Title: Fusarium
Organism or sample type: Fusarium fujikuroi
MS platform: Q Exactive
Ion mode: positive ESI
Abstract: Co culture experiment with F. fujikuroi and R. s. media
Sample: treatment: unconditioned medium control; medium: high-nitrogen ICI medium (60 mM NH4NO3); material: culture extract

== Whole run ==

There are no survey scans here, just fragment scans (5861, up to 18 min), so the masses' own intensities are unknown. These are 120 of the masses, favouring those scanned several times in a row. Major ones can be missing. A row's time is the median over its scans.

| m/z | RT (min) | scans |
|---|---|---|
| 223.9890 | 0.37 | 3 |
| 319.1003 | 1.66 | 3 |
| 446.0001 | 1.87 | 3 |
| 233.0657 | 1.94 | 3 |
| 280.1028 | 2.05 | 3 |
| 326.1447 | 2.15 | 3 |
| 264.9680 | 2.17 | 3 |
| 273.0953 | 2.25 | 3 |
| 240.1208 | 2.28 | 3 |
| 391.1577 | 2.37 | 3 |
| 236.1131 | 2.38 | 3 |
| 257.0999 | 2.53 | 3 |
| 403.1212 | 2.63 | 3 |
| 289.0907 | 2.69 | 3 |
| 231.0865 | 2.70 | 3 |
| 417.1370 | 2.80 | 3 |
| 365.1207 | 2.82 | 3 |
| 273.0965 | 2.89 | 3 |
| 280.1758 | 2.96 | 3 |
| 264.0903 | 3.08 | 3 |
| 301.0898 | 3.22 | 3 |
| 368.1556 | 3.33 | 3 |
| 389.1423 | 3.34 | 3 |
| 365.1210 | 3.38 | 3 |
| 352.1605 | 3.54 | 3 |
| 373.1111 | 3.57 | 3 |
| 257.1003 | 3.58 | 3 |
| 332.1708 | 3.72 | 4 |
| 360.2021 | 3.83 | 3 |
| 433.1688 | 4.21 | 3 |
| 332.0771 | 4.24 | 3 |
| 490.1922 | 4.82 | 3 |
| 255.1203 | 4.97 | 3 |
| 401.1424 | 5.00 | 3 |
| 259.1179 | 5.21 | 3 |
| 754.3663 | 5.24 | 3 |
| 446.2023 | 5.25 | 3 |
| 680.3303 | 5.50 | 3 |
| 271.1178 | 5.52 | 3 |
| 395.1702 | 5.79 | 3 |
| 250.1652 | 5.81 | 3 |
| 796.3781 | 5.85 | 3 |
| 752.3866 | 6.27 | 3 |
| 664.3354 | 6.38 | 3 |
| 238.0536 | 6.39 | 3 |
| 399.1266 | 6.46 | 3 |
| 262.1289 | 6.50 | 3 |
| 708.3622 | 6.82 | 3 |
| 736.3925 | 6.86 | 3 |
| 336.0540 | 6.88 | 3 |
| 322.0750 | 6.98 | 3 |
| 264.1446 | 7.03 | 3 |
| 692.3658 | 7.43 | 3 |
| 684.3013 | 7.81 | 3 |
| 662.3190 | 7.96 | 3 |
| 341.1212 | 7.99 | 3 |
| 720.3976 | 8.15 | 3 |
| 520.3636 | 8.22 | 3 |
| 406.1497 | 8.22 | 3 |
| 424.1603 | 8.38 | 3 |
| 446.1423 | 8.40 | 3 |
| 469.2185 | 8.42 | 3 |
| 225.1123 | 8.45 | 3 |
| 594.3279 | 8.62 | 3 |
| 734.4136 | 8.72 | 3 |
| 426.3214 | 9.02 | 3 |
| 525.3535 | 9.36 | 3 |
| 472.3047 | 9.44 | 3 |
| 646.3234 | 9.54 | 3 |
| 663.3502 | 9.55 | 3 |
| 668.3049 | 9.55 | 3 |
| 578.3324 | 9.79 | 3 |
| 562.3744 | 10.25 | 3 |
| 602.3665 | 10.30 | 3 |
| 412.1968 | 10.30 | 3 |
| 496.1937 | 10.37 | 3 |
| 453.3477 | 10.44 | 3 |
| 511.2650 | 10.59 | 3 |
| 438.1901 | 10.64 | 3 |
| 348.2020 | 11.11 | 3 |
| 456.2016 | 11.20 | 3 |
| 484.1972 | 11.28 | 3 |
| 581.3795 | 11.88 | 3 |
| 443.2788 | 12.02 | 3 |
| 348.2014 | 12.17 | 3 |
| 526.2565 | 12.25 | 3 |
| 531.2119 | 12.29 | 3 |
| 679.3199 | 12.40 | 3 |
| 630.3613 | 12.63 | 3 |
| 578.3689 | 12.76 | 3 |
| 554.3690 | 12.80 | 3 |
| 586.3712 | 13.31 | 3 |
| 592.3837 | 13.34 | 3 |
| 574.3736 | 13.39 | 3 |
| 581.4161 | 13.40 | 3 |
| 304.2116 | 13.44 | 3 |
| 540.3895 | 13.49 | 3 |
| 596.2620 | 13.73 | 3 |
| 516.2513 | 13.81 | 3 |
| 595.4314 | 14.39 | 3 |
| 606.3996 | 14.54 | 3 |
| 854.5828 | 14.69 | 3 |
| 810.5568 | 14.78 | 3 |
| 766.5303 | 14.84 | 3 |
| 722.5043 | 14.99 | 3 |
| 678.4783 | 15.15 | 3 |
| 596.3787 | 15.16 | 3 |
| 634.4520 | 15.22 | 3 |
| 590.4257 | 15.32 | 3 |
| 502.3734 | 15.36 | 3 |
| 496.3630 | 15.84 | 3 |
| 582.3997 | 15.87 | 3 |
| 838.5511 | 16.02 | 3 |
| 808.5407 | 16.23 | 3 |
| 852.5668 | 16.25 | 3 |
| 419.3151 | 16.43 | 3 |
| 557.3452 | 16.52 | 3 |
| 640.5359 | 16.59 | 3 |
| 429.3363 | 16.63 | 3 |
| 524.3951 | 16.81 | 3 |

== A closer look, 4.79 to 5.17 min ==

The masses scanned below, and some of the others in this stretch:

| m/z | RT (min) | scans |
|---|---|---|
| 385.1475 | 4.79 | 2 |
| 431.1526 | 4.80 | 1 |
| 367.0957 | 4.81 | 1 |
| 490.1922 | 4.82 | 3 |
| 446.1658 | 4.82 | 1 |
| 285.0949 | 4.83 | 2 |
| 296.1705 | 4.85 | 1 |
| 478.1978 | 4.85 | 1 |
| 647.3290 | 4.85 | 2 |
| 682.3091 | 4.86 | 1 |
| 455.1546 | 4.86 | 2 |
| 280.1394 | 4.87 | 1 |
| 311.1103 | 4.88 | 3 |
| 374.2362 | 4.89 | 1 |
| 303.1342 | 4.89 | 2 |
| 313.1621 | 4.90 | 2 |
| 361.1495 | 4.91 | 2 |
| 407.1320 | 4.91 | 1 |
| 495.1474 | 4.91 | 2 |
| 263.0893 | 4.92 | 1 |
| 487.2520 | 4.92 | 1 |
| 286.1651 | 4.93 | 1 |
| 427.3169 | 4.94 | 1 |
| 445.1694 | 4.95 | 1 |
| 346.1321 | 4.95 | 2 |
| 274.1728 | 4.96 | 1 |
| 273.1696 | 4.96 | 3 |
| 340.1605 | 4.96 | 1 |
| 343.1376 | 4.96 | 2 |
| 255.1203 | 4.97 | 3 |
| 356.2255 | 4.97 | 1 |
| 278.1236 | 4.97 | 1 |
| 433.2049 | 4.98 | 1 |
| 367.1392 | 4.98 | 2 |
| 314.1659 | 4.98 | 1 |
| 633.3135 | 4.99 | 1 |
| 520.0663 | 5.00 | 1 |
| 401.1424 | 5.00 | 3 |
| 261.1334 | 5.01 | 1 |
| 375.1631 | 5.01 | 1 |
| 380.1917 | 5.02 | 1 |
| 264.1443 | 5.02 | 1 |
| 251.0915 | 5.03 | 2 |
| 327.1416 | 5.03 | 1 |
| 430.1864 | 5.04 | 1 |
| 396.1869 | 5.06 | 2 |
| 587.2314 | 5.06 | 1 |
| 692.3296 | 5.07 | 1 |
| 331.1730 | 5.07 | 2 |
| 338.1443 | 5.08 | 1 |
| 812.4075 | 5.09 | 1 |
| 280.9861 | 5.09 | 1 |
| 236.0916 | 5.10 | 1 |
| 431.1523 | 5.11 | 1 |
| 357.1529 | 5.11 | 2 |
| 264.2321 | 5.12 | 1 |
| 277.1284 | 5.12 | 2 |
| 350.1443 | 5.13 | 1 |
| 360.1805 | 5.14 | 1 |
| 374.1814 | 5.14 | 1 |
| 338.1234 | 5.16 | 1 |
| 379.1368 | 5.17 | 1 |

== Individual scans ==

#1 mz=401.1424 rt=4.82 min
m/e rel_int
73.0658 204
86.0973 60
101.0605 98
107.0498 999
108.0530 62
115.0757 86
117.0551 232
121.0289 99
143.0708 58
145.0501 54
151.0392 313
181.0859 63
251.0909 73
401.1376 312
Low-mass fragments fit 117.0551 C5H9O3+, 115.0757 C6H11O2+, 107.0498 C7H7O+, 101.0605 C5H9O2+, 86.0973 C5H12N+. Formula candidates: C18H25O10+, score 0.24; C16H26NaO10+, score 0.10.

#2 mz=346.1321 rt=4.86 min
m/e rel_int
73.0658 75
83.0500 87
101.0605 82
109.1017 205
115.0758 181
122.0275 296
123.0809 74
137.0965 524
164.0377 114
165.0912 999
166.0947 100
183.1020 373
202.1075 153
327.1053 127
Ion C15H24NO6S+, likely [M+H]+ of C15H23NO6S; structure open. Estimated probability 0.86. Class: Carboxylic acids and derivatives.
Assigned peaks: 73.0658 C4H9O+; 83.0500 C5H7O+; 101.0605 C5H9O2+; 109.1017 C8H13+; 115.0758 C6H11O2+; 122.0275 C3H8NO2S+; 123.0809 C8H11O+; 137.0965 C9H13O+; 164.0377 C5H10NO3S+; 165.0912 C10H13O2+; 183.1020 C10H15O3+; 202.1075 C9H16NO4+

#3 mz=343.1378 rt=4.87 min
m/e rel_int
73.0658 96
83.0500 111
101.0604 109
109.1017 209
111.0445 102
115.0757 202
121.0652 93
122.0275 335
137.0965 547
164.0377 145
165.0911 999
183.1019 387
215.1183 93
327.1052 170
Low-mass fragments fit 137.0965 C9H13O+, 121.0652 C8H9O+, 115.0757 C6H11O2+, 111.0445 C6H7O2+, 109.1017 C8H13+, 101.0604 C5H9O2+, 83.0500 C5H7O+, 73.0658 C4H9O+.

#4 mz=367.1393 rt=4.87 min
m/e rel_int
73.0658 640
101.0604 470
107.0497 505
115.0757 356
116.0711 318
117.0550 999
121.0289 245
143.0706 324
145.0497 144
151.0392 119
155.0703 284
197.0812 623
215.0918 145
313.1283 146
Low-mass fragments fit 117.0550 C5H9O3+, 116.0711 C5H10NO2+, 115.0757 C6H11O2+, 107.0497 C7H7O+, 101.0604 C5H9O2+, 73.0658 C4H9O+.

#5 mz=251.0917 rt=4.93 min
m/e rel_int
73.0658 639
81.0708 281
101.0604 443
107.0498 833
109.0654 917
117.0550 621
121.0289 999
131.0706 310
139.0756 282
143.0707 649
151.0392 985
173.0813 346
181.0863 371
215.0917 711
Low-mass fragments fit 131.0706 C6H11O3+, 117.0550 C5H9O3+, 109.0654 C7H9O+, 107.0498 C7H7O+, 101.0604 C5H9O2+, 81.0708 C6H9+.

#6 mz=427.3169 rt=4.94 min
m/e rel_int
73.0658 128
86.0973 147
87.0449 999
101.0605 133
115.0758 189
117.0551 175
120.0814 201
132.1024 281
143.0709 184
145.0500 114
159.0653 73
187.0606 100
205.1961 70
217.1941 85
Low-mass fragments fit 132.1024 C6H14NO2+, 120.0814 C8H10N+, 117.0551 C5H9O3+, 115.0758 C6H11O2+, 101.0605 C5H9O2+, 87.0449 C4H7O2+, 86.0973 C5H12N+. Possible markers: 120.0814 (phenylalanine immonium). Formula candidates: C23H43N2O5+, score 0.44.

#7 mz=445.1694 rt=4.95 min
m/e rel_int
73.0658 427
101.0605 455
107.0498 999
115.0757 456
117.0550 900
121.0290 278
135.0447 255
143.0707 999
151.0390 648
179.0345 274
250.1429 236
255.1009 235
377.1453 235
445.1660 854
Low-mass fragments fit 117.0550 C5H9O3+, 115.0757 C6H11O2+, 107.0498 C7H7O+, 101.0605 C5H9O2+.

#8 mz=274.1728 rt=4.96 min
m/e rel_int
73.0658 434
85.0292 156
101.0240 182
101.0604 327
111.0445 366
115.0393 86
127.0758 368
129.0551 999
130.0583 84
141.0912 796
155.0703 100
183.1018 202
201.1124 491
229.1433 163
Low-mass fragments fit 73.0658 C4H9O+.

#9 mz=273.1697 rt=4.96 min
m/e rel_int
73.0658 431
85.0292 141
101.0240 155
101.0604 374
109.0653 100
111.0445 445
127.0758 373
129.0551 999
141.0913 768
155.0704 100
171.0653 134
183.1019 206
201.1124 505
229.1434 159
Formula candidates: C14H25O5+, score 0.88. The first would be C14H24O5 as [M+H]+. Assuming C14H25O5+: fragments: 229.1434 C12H21O4+, 201.1124 C10H17O4+, 183.1019 C10H15O3+, 171.0653 C8H11O4+, 155.0704 C8H11O3+, 141.0913 C8H13O2+, 129.0551 C6H9O3+, 127.0758 C7H11O2+, 111.0445 C6H7O2+, 109.0653 C7H9O+, 101.0604 C5H9O2+, 101.0240 C4H5O3+, 85.0292 C4H5O2+, 73.0658 C4H9O+.

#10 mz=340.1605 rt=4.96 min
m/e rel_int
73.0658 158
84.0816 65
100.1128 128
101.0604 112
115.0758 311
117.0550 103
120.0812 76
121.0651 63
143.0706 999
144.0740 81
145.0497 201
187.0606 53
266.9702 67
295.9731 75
Formula candidates: C13H26NO9+, score 0.73. Assuming C13H26NO9+: assigned product ions: 187.0606 C8H11O5+, 145.0497 C6H9O4+, 121.0651 C8H9O+, 117.0550 C5H9O3+, 115.0758 C6H11O2+, 101.0604 C5H9O2+, 73.0658 C4H9O+.

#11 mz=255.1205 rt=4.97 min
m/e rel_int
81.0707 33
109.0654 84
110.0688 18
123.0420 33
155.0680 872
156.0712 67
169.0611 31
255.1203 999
Tentative composition C11H20NaO5+. This ion alone may not settle the call. Estimated probability 0.72.
Assigned peaks: 109.0654 C7H9O+; 155.0680 C6H12NaO3+; 255.1203 C11H20NaO5+ (precursor)

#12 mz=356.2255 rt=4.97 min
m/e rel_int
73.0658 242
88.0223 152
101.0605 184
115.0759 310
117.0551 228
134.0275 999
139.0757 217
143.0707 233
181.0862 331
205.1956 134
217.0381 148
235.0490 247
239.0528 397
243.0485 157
Low-mass fragments fit 117.0551 C5H9O3+, 115.0759 C6H11O2+, 101.0605 C5H9O2+.

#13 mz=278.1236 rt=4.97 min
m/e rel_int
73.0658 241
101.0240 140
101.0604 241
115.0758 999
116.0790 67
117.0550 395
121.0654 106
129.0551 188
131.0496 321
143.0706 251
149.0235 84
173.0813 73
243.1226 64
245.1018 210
Low-mass fragments fit 129.0551 C6H9O3+, 117.0550 C5H9O3+, 115.0758 C6H11O2+, 101.0604 C5H9O2+, 101.0240 C4H5O3+, 73.0658 C4H9O+.

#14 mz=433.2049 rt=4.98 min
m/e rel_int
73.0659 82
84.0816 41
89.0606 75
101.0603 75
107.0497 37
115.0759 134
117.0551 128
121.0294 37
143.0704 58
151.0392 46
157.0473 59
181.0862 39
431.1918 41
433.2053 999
Low-mass fragments fit 117.0551 C5H9O3+, 115.0759 C6H11O2+, 107.0497 C7H7O+, 101.0603 C5H9O2+, 89.0606 C4H9O2+, 84.0816 C5H10N+. Possible markers: 89.0606 (polyethylene glycol unit), 84.0816 (lysine or pipecolate immonium).

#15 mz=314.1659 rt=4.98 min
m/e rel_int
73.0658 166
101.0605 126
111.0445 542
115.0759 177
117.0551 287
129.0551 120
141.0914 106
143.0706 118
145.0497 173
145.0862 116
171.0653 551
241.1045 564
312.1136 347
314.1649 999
Low-mass fragments fit 111.0445 C6H7O2+, 101.0605 C5H9O2+.

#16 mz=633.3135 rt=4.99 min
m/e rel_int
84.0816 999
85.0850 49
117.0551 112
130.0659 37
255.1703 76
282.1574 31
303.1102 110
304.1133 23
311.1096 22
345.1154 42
Low-mass fragments fit 117.0551 C5H9O3+, 84.0816 C5H10N+. Possible markers: 84.0816 (lysine or pipecolate immonium).

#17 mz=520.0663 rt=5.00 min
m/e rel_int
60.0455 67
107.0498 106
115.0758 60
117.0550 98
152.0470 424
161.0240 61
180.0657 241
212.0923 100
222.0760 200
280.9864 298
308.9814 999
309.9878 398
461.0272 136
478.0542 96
Low-mass fragments fit 117.0550 C5H9O3+, 115.0758 C6H11O2+, 107.0498 C7H7O+.

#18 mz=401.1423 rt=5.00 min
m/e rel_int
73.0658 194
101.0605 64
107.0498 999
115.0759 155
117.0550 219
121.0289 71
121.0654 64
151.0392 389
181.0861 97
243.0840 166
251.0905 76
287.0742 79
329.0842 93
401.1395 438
Low-mass fragments fit 121.0654 C8H9O+, 117.0550 C5H9O3+, 115.0759 C6H11O2+, 107.0498 C7H7O+, 101.0605 C5H9O2+. Formula candidates: C22H25O5S+, score 0.13.

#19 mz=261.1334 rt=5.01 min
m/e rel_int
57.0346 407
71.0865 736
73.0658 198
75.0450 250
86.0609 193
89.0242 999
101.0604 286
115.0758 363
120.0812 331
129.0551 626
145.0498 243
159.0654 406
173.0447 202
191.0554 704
Losses from the precursor: C6H10O4 to 115.0758. Low-mass fragments fit 129.0551 C6H9O3+, 120.0812 C8H10N+, 115.0758 C6H11O2+, 101.0604 C5H9O2+, 89.0242 C3H5O3+, 86.0609 C4H8NO+, 75.0450 C3H7O2+, 73.0658 C4H9O+. Possible markers: 120.0812 (phenylalanine immonium).

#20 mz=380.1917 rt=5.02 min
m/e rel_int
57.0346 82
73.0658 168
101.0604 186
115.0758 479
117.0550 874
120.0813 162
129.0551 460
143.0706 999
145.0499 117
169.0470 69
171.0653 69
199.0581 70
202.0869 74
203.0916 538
Ion C16H30NO9+, likely [M+NH4]+ of C16H26O9; structure open. Estimated probability 0.86.
Assigned peaks: 57.0346 C3H5O+; 73.0658 C4H9O+; 101.0604 C5H9O2+; 115.0758 C6H11O2+; 117.0550 C5H9O3+; 129.0551 C6H9O3+; 145.0499 C6H9O4+; 171.0653 C8H11O4+; 202.0869 C12H12NO2+; 203.0916 C9H15O5+

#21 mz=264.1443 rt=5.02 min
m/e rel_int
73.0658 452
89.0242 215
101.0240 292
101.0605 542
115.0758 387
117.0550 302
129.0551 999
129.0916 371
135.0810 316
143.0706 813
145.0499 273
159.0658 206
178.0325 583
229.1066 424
Ion formula C11H22NO6+; adduct and structure open. This ion alone may not settle the call. Estimated probability 0.94.
Assigned peaks: 73.0658 C4H9O+; 89.0242 C3H5O3+; 101.0240 C4H5O3+; 101.0605 C5H9O2+; 115.0758 C6H11O2+; 117.0550 C5H9O3+; 129.0551 C6H9O3+; 129.0916 C7H13O2+; 135.0810 C9H11O+; 145.0499 C6H9O4+; 159.0658 C7H11O4+; 229.1066 C11H17O5+ (H2O + NH3 lost)

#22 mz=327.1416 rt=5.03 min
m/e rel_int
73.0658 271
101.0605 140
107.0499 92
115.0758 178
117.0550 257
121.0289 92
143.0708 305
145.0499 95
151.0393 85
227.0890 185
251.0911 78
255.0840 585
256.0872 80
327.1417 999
Ion C14H24NaO7+, likely [M+Na]+ of C14H24O7; structure open. This ion alone may not settle the call. Estimated probability 0.86.
Assigned peaks: 73.0658 C4H9O+; 101.0605 C5H9O2+; 107.0499 C7H7O+; 115.0758 C6H11O2+; 117.0550 C5H9O3+; 121.0289 C7H5O2+; 145.0499 C6H9O4+; 151.0393 C8H7O3+; 227.0890 C9H16NaO5+; 255.0840 C10H16NaO6+ (C4H8O lost); 327.1417 C14H24NaO7+ (precursor)

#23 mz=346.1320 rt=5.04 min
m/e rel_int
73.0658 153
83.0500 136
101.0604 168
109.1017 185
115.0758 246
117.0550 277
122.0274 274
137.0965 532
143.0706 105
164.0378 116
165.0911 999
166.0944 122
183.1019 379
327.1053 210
Ion C15H24NO6S+, likely [M+H]+ of C15H23NO6S; structure open. Estimated probability 0.86. Class: Carboxylic acids and derivatives.
Assigned peaks: 73.0658 C4H9O+; 83.0500 C5H7O+; 101.0604 C5H9O2+; 109.1017 C8H13+; 115.0758 C6H11O2+; 117.0550 C5H9O3+; 122.0274 C3H8NO2S+; 137.0965 C9H13O+; 164.0378 C5H10NO3S+; 165.0911 C10H13O2+; 183.1019 C10H15O3+

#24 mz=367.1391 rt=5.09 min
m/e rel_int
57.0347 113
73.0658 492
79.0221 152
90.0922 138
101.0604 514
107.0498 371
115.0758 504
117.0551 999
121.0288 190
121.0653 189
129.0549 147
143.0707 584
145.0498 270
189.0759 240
Low-mass fragments fit 129.0549 C6H9O3+, 121.0653 C8H9O+, 117.0551 C5H9O3+, 115.0758 C6H11O2+, 107.0498 C7H7O+, 101.0604 C5H9O2+, 90.0922 C4H12NO+, 73.0658 C4H9O+. Formula candidates: C19H19N4O4+, score 0.08.

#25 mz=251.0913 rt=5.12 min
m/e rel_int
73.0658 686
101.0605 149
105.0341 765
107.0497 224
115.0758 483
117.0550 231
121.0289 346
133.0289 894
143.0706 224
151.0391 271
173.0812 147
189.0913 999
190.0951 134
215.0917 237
Ion C13H15O5+, likely [M+H]+ of C13H14O5; structure open. Estimated probability 0.90.
Assigned peaks: 73.0658 C4H9O+; 101.0605 C5H9O2+; 105.0341 C7H5O+; 107.0497 C7H7O+; 115.0758 C6H11O2+; 117.0550 C5H9O3+; 121.0289 C7H5O2+; 133.0289 C8H5O2+; 151.0391 C8H7O3+; 189.0913 C12H13O2+ (CH2O3 lost)

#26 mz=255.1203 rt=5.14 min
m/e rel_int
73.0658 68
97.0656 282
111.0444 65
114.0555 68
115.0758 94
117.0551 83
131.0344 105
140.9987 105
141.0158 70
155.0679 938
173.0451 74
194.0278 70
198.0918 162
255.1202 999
Low-mass fragments fit 117.0551 C5H9O3+, 115.0758 C6H11O2+, 97.0656 C6H9O+, 73.0658 C4H9O+.

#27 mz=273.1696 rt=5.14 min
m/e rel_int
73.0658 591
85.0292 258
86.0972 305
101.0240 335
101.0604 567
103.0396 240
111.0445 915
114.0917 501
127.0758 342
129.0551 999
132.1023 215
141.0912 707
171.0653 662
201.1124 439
Low-mass fragments fit 129.0551 C6H9O3+, 127.0758 C7H11O2+, 114.0917 C6H12NO+, 111.0445 C6H7O2+, 103.0396 C4H7O3+, 101.0604 C5H9O2+, 101.0240 C4H5O3+, 86.0972 C5H12N+, 85.0292 C4H5O2+, 73.0658 C4H9O+. Possible markers: 86.0972 (leucine or isoleucine immonium).

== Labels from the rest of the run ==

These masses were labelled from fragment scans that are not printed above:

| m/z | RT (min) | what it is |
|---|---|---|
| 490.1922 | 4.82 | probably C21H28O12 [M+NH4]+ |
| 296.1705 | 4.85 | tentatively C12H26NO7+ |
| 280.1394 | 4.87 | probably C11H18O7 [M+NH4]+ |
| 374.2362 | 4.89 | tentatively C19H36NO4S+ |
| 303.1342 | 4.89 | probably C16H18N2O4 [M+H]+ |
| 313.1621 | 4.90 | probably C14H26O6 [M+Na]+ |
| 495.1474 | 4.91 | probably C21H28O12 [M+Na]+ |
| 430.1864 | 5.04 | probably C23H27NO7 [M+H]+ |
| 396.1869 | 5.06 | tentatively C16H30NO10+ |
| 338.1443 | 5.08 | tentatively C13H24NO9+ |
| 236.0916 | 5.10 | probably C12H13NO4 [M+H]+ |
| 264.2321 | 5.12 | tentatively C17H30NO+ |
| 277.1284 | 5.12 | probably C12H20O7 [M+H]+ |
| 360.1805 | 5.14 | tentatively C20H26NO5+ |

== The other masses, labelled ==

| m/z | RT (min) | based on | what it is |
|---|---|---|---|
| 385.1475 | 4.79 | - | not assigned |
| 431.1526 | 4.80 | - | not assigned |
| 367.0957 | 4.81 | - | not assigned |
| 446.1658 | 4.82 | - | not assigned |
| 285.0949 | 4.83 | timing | probably [M+Na]+ of the molecule that gives 280.1394 (C11H18O7) |
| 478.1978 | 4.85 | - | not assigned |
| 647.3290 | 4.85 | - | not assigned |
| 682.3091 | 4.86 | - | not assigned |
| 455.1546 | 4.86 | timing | probably [M+H-H2O]+ of the molecule that gives 490.1922 (C21H28O12) |
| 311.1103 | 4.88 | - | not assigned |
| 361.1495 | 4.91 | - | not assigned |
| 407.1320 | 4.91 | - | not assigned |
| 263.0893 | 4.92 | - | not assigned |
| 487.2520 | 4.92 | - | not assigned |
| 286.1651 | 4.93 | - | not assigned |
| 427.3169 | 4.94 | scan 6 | not assigned |
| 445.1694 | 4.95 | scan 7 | not assigned |
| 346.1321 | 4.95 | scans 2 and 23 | probably C15H23NO6S [M+H]+ |
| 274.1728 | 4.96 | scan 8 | not assigned |
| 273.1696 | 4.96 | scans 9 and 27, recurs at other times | not assigned (perhaps background, or a peak's tail) |
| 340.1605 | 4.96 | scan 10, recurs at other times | not assigned (perhaps background, or a peak's tail) |
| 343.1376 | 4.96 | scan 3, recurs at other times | not assigned (perhaps background, or a peak's tail) |
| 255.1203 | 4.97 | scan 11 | tentatively C11H20NaO5+ |
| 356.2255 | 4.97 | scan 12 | not assigned |
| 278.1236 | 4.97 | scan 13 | not assigned |
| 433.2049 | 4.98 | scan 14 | not assigned |
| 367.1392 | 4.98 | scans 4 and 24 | not assigned |
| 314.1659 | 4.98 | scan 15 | not assigned |
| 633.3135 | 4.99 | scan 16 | not assigned |
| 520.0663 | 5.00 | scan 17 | not assigned |
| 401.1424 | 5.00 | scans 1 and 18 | not assigned |
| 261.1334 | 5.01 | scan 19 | not assigned |
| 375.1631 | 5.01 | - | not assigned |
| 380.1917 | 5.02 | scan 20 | probably C16H26O9 [M+NH4]+ |
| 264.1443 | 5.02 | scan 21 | probably C11H22NO6+ |
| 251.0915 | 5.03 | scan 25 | probably C13H14O5 [M+H]+ |
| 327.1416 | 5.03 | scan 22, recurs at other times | probably C14H24O7 [M+Na]+ (perhaps background, or a peak's tail) |
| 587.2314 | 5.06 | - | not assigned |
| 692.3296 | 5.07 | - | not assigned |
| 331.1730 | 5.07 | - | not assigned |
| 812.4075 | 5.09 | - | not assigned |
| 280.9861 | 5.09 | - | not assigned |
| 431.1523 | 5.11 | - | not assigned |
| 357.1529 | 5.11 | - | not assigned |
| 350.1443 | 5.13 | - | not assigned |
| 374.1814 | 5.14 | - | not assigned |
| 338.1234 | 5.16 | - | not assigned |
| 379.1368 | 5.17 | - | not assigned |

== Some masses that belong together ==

- At 4.82 min, 2 masses probably come from one molecule, C21H28O12: 490.1922 [M+NH4]+ and 455.1546 [M+H-H2O]+.
- At 4.87 min, 2 masses probably come from one molecule, C11H18O7: 280.1394 [M+NH4]+ and 285.0949 [M+Na]+.